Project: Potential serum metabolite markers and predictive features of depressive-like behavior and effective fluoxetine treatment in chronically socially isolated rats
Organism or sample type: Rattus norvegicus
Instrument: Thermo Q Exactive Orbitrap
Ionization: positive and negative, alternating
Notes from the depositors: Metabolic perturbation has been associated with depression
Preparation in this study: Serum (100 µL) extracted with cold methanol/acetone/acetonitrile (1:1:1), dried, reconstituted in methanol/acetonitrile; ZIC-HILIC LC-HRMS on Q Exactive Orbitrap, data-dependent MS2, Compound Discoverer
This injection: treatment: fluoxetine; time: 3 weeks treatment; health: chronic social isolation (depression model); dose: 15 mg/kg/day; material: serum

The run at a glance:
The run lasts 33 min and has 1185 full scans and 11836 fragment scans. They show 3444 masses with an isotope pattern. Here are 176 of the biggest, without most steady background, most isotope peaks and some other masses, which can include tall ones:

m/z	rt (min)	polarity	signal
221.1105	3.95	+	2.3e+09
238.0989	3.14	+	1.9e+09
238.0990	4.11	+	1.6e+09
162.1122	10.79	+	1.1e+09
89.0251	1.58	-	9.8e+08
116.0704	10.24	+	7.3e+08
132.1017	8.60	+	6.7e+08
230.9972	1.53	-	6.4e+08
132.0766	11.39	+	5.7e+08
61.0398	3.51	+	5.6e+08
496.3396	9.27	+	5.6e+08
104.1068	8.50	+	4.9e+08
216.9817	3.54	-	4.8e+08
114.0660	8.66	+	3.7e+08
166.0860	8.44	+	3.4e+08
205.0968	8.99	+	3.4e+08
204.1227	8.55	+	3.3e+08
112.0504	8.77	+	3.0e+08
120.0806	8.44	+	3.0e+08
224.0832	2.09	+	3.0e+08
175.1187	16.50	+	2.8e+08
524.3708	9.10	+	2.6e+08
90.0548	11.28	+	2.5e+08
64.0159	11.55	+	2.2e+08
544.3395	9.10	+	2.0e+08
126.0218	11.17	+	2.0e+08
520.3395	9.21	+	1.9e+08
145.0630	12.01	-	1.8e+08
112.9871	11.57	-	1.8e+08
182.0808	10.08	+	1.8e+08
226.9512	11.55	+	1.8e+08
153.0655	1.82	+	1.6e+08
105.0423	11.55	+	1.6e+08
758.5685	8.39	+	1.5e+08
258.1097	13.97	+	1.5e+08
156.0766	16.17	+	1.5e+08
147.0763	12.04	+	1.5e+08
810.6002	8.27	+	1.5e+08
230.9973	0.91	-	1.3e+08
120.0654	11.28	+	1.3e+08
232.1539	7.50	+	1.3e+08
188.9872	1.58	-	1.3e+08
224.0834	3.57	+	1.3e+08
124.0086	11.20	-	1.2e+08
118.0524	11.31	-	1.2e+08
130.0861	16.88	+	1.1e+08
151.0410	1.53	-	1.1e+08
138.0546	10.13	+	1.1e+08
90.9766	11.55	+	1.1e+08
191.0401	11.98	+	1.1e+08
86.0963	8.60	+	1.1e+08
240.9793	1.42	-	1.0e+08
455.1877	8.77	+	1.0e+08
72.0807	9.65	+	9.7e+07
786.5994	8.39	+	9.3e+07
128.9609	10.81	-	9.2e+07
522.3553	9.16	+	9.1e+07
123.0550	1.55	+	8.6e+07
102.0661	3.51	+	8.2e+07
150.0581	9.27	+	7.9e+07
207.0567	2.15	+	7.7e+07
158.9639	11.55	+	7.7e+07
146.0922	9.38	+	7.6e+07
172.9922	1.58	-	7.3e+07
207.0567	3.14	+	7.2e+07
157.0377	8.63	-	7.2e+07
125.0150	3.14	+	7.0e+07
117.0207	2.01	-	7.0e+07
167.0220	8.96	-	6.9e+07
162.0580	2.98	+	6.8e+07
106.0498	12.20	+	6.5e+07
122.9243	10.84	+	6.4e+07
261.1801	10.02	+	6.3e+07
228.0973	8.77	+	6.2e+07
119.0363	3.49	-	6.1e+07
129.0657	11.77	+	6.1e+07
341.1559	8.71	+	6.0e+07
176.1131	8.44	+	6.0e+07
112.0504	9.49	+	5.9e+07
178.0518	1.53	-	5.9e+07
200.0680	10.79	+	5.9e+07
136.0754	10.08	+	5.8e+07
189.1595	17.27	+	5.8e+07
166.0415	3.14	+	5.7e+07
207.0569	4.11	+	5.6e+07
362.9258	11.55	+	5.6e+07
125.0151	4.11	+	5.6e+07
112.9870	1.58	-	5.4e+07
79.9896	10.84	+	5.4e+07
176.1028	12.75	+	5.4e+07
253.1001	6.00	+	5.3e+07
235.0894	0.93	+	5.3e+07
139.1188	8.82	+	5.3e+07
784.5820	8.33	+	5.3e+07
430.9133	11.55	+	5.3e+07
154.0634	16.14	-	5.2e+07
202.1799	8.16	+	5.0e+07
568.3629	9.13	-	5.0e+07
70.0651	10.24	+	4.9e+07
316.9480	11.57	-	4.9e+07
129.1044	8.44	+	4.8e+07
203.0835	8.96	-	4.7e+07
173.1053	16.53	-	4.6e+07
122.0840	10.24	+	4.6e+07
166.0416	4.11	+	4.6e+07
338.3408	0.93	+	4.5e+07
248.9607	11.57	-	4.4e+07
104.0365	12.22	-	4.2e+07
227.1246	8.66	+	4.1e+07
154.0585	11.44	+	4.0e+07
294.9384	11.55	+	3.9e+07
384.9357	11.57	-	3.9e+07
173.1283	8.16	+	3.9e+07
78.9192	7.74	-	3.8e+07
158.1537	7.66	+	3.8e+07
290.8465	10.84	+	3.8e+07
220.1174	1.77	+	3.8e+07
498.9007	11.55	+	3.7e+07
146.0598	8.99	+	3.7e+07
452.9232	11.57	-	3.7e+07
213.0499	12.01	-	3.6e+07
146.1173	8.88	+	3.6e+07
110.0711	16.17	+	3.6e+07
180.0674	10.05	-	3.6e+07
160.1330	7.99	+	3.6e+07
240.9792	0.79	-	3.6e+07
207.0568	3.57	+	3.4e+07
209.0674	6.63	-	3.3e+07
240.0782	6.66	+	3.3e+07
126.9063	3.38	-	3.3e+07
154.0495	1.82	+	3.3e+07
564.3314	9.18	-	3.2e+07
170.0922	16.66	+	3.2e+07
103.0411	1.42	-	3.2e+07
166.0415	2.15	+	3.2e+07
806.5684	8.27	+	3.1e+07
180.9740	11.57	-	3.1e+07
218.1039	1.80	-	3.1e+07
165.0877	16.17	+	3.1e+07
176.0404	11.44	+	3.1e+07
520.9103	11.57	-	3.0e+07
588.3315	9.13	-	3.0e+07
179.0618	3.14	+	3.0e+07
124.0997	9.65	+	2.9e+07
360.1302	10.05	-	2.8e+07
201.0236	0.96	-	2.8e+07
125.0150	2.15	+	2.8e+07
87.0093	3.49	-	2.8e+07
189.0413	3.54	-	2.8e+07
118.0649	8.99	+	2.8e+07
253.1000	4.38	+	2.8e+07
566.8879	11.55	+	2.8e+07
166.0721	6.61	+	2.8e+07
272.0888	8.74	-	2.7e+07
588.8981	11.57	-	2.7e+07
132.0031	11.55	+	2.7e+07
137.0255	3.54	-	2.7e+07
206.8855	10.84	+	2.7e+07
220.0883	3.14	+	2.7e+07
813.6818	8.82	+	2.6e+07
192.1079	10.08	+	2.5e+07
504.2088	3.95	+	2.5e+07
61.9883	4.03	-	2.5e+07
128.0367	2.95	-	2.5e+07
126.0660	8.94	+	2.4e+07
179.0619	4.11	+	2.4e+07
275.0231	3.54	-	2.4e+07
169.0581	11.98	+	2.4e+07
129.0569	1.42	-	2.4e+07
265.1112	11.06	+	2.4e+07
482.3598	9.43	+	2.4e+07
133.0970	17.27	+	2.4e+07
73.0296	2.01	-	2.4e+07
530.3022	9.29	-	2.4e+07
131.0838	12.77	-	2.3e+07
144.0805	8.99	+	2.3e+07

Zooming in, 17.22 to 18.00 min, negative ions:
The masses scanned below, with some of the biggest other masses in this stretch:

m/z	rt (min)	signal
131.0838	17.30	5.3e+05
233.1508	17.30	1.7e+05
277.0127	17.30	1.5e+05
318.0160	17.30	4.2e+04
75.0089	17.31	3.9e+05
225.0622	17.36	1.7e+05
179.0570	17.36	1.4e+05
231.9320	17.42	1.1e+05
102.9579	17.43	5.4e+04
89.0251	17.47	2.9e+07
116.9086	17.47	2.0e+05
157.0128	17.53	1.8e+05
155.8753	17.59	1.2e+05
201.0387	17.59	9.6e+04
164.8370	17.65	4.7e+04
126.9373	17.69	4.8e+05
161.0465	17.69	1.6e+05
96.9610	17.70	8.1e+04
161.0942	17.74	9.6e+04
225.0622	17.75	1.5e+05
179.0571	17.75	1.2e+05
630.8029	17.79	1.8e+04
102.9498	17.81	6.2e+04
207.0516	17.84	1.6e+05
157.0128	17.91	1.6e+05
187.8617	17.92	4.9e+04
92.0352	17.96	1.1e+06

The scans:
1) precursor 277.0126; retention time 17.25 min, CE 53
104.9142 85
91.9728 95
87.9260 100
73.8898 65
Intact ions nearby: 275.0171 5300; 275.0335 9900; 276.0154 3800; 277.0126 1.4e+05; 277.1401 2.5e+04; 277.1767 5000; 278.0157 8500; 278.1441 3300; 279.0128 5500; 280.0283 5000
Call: Likely inorganic or metal-containing ion. (p = 0.65)

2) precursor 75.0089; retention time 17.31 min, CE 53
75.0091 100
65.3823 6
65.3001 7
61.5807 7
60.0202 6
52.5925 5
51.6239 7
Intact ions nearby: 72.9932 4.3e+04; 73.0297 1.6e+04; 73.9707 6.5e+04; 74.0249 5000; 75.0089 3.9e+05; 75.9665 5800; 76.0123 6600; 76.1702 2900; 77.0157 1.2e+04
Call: The ion is C2H3O3-. A better scan would help confirm this.

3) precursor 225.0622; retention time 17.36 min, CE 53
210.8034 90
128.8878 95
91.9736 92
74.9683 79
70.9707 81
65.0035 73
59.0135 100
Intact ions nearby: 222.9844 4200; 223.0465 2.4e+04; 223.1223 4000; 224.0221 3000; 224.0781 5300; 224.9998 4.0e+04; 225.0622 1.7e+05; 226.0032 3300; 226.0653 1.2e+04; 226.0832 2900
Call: Tentative composition C8H9N4O4-. This ion alone may not settle the call. Some main peaks are unassigned, so the spectrum may be mixed.

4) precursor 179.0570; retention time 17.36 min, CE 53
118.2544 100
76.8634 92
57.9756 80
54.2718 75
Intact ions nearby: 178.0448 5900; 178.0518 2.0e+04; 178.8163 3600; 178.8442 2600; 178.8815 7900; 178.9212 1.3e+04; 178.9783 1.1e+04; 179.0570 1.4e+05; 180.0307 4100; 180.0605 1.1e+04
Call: Tentative composition C7H7N4O2-. A better scan would help confirm this. Some main peaks are unassigned, so the spectrum may be mixed.

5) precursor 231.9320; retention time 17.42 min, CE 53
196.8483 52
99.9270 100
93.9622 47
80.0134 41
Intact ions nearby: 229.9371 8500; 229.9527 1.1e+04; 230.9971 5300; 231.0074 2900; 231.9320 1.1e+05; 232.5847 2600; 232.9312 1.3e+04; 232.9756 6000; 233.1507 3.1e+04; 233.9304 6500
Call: Likely inorganic or metal-containing ion. (p = 0.65)

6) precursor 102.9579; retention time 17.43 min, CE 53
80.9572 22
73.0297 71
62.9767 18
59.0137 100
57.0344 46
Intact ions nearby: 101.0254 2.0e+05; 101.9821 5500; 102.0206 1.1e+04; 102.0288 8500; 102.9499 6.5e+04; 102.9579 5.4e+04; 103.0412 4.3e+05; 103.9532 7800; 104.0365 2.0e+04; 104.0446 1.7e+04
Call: No formula scored well. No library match. The spectrum may be mixed.

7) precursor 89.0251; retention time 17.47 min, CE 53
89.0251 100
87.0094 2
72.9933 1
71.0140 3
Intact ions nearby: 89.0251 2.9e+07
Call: C3H5O3-; most likely C3H6O3 as [M-H]-. No structure assigned. (p = 0.84).
Candidates for C3H6O3 [M-H]-, with the chance of each:
- Lactic acid, CC(O)C(=O)O, p=0.17
- 1,1-dihydroxypropan-2-one, CC(=O)C(O)O, p=0.08
- Dihydroxyacetone, O=C(CO)CO, p=0.06
- prop-2-ene-1,1,2-triol, C=C(O)C(O)O, p=0.05
- 3,3-dihydroxypropanal, O=CCC(O)O, p=0.04
- not listed, p=0.60
Fragment ions:
- 89.0251: C3H5O3- (precursor)
- 72.9933: C2HO3- (loss of CH4)
- 71.0140: C3H3O2- (loss of H2O)

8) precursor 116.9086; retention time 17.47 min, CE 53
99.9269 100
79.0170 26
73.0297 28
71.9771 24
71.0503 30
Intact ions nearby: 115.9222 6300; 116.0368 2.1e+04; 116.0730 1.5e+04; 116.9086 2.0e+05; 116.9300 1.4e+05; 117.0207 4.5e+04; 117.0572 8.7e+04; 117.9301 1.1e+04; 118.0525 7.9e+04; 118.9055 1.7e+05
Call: No formula scored well. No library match. The spectrum may be mixed.

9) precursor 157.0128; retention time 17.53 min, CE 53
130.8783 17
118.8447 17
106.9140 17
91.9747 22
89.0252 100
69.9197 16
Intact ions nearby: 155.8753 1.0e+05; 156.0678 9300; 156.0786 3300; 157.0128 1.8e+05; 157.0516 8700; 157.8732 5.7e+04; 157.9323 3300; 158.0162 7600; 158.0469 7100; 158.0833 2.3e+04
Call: Tentative composition C5H2N4NaO-. This ion alone may not settle the call. Some main peaks are unassigned, so the spectrum may be mixed.

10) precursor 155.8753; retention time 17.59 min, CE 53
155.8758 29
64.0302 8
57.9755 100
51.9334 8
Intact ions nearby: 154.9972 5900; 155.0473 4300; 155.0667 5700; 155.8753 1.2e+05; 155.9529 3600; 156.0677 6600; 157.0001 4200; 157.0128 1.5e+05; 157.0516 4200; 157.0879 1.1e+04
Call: Likely inorganic or metal-containing ion. A better scan would help confirm this. (p = 0.78)

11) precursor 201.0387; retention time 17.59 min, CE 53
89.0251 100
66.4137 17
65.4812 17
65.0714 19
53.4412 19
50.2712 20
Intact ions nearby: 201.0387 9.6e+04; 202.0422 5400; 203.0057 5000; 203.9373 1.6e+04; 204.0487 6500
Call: Tentative composition C7H6N4NaO2-. This ion alone may not settle the call. (p = 0.72)

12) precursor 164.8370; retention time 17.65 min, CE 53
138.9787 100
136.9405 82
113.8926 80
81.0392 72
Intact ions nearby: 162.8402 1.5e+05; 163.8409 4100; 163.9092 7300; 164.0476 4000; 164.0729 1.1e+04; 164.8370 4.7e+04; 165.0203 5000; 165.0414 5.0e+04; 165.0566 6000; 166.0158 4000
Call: Likely inorganic or metal-containing ion. (p = 0.65) The spectrum may be mixed.

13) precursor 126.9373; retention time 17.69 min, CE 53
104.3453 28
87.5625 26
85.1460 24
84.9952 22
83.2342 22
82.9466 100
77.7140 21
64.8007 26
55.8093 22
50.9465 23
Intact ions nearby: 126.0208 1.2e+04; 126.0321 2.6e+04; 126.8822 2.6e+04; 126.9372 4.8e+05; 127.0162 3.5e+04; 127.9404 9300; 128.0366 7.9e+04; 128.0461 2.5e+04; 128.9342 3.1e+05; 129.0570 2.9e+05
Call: Likely inorganic or metal-containing ion. A better scan would help confirm this. (p = 0.78)

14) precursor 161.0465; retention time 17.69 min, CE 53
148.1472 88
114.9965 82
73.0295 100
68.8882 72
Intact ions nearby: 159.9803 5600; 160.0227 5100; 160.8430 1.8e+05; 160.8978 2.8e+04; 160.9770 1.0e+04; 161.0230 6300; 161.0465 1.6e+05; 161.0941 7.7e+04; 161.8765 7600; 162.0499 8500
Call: Tentative composition C7H5N4O-. This ion alone may not settle the call. The spectrum may be mixed.

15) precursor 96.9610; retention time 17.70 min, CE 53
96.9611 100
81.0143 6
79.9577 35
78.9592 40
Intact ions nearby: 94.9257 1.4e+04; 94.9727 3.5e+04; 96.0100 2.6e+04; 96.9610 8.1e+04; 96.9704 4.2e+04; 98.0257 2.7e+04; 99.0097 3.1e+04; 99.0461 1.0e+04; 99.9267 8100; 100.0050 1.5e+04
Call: Likely inorganic or metal-containing ion. A better scan would help confirm this. (p = 0.78)

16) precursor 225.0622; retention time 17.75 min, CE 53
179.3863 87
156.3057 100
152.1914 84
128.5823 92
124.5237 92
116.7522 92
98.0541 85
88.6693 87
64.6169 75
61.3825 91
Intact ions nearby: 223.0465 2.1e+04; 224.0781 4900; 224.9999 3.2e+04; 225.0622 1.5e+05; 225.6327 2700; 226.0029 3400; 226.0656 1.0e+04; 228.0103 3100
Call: Tentative composition C8H9N4O4-. This ion alone may not settle the call. Some main peaks are unassigned, so the spectrum may be mixed.

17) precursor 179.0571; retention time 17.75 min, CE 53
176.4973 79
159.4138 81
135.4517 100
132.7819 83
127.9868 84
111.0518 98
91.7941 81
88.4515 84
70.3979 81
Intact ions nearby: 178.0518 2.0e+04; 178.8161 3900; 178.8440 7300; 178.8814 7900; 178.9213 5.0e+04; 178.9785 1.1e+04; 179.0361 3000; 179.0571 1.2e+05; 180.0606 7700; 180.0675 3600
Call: Tentative composition C7H7N4O2-. A better scan would help confirm this. Some main peaks are unassigned, so the spectrum may be mixed.

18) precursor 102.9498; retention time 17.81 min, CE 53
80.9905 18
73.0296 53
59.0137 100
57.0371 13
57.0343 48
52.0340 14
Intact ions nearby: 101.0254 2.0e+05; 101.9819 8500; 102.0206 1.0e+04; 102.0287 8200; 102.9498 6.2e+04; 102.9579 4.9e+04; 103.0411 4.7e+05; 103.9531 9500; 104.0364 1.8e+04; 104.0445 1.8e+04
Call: No formula scored well. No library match. The spectrum may be mixed.

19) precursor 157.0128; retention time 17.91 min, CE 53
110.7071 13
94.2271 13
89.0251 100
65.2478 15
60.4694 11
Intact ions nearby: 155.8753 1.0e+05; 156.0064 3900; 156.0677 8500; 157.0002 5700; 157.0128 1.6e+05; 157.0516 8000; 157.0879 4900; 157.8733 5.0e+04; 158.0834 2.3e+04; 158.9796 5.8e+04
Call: Tentative composition C5H2N4NaO-. This ion alone may not settle the call. Some main peaks are unassigned, so the spectrum may be mixed.

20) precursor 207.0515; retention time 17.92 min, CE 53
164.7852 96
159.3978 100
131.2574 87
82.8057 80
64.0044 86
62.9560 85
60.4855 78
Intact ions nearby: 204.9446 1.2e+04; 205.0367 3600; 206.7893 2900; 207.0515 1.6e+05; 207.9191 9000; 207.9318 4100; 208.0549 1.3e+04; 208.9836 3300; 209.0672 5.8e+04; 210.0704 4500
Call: Tentative composition C7H11O7-. A better scan would help confirm this. Some main peaks are unassigned, so the spectrum may be mixed.

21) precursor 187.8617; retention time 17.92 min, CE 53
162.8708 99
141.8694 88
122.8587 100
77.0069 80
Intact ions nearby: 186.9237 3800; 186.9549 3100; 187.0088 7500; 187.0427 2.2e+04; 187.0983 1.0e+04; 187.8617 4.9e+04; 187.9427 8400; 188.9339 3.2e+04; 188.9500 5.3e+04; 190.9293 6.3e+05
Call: Likely inorganic or metal-containing ion. (p = 0.65)

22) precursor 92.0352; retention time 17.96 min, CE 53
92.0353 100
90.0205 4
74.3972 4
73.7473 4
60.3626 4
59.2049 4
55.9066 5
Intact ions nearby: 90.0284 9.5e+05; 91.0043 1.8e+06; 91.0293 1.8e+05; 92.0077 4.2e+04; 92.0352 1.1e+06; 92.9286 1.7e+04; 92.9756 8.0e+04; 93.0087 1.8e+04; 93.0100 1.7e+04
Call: Tentative composition C2H6NO3-. A better scan would help confirm this.

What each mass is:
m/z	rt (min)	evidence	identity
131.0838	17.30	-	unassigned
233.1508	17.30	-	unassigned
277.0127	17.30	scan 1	probably an inorganic or metal-containing ion
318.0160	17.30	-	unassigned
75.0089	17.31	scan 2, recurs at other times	probably C2H3O3- (perhaps background, or a peak's tail)
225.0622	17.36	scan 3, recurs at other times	tentatively C8H9N4O4- (the spectrum may be mixed) (perhaps background, or a peak's tail)
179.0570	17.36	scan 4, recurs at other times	tentatively C7H7N4O2- (the spectrum may be mixed) (perhaps background, or a peak's tail)
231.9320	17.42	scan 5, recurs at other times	probably an inorganic or metal-containing ion (perhaps background, or a peak's tail)
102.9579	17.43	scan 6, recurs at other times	unassigned (perhaps background, or a peak's tail)
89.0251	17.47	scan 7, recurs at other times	probably C3H6O3 [M-H]- (perhaps background, or a peak's tail)
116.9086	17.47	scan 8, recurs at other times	unassigned (perhaps background, or a peak's tail)
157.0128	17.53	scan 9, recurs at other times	tentatively C5H2N4NaO- (the spectrum may be mixed) (perhaps background, or a peak's tail)
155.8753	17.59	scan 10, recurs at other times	probably an inorganic or metal-containing ion (perhaps background, or a peak's tail)
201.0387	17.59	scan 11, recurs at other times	tentatively C7H6N4NaO2- (perhaps background, or a peak's tail)
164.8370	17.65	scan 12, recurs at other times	probably an inorganic or metal-containing ion (perhaps background, or a peak's tail)
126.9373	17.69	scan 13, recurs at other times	probably an inorganic or metal-containing ion (perhaps background, or a peak's tail)
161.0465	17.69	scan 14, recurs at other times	tentatively C7H5N4O- (the spectrum may be mixed) (perhaps background, or a peak's tail)
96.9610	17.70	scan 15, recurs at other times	probably an inorganic or metal-containing ion (perhaps background, or a peak's tail)
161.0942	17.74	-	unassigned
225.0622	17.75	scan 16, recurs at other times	tentatively C8H9N4O4- (the spectrum may be mixed) (perhaps background, or a peak's tail)
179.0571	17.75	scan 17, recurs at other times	tentatively C7H7N4O2- (the spectrum may be mixed) (perhaps background, or a peak's tail)
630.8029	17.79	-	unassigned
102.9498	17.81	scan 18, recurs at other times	unassigned (perhaps background, or a peak's tail)
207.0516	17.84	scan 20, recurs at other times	tentatively C7H11O7- (the spectrum may be mixed) (perhaps background, or a peak's tail)
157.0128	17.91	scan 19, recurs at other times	tentatively C5H2N4NaO- (the spectrum may be mixed) (perhaps background, or a peak's tail)
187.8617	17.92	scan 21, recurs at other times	probably an inorganic or metal-containing ion (perhaps background, or a peak's tail)
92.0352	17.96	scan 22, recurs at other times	tentatively C2H6NO3- (perhaps background, or a peak's tail)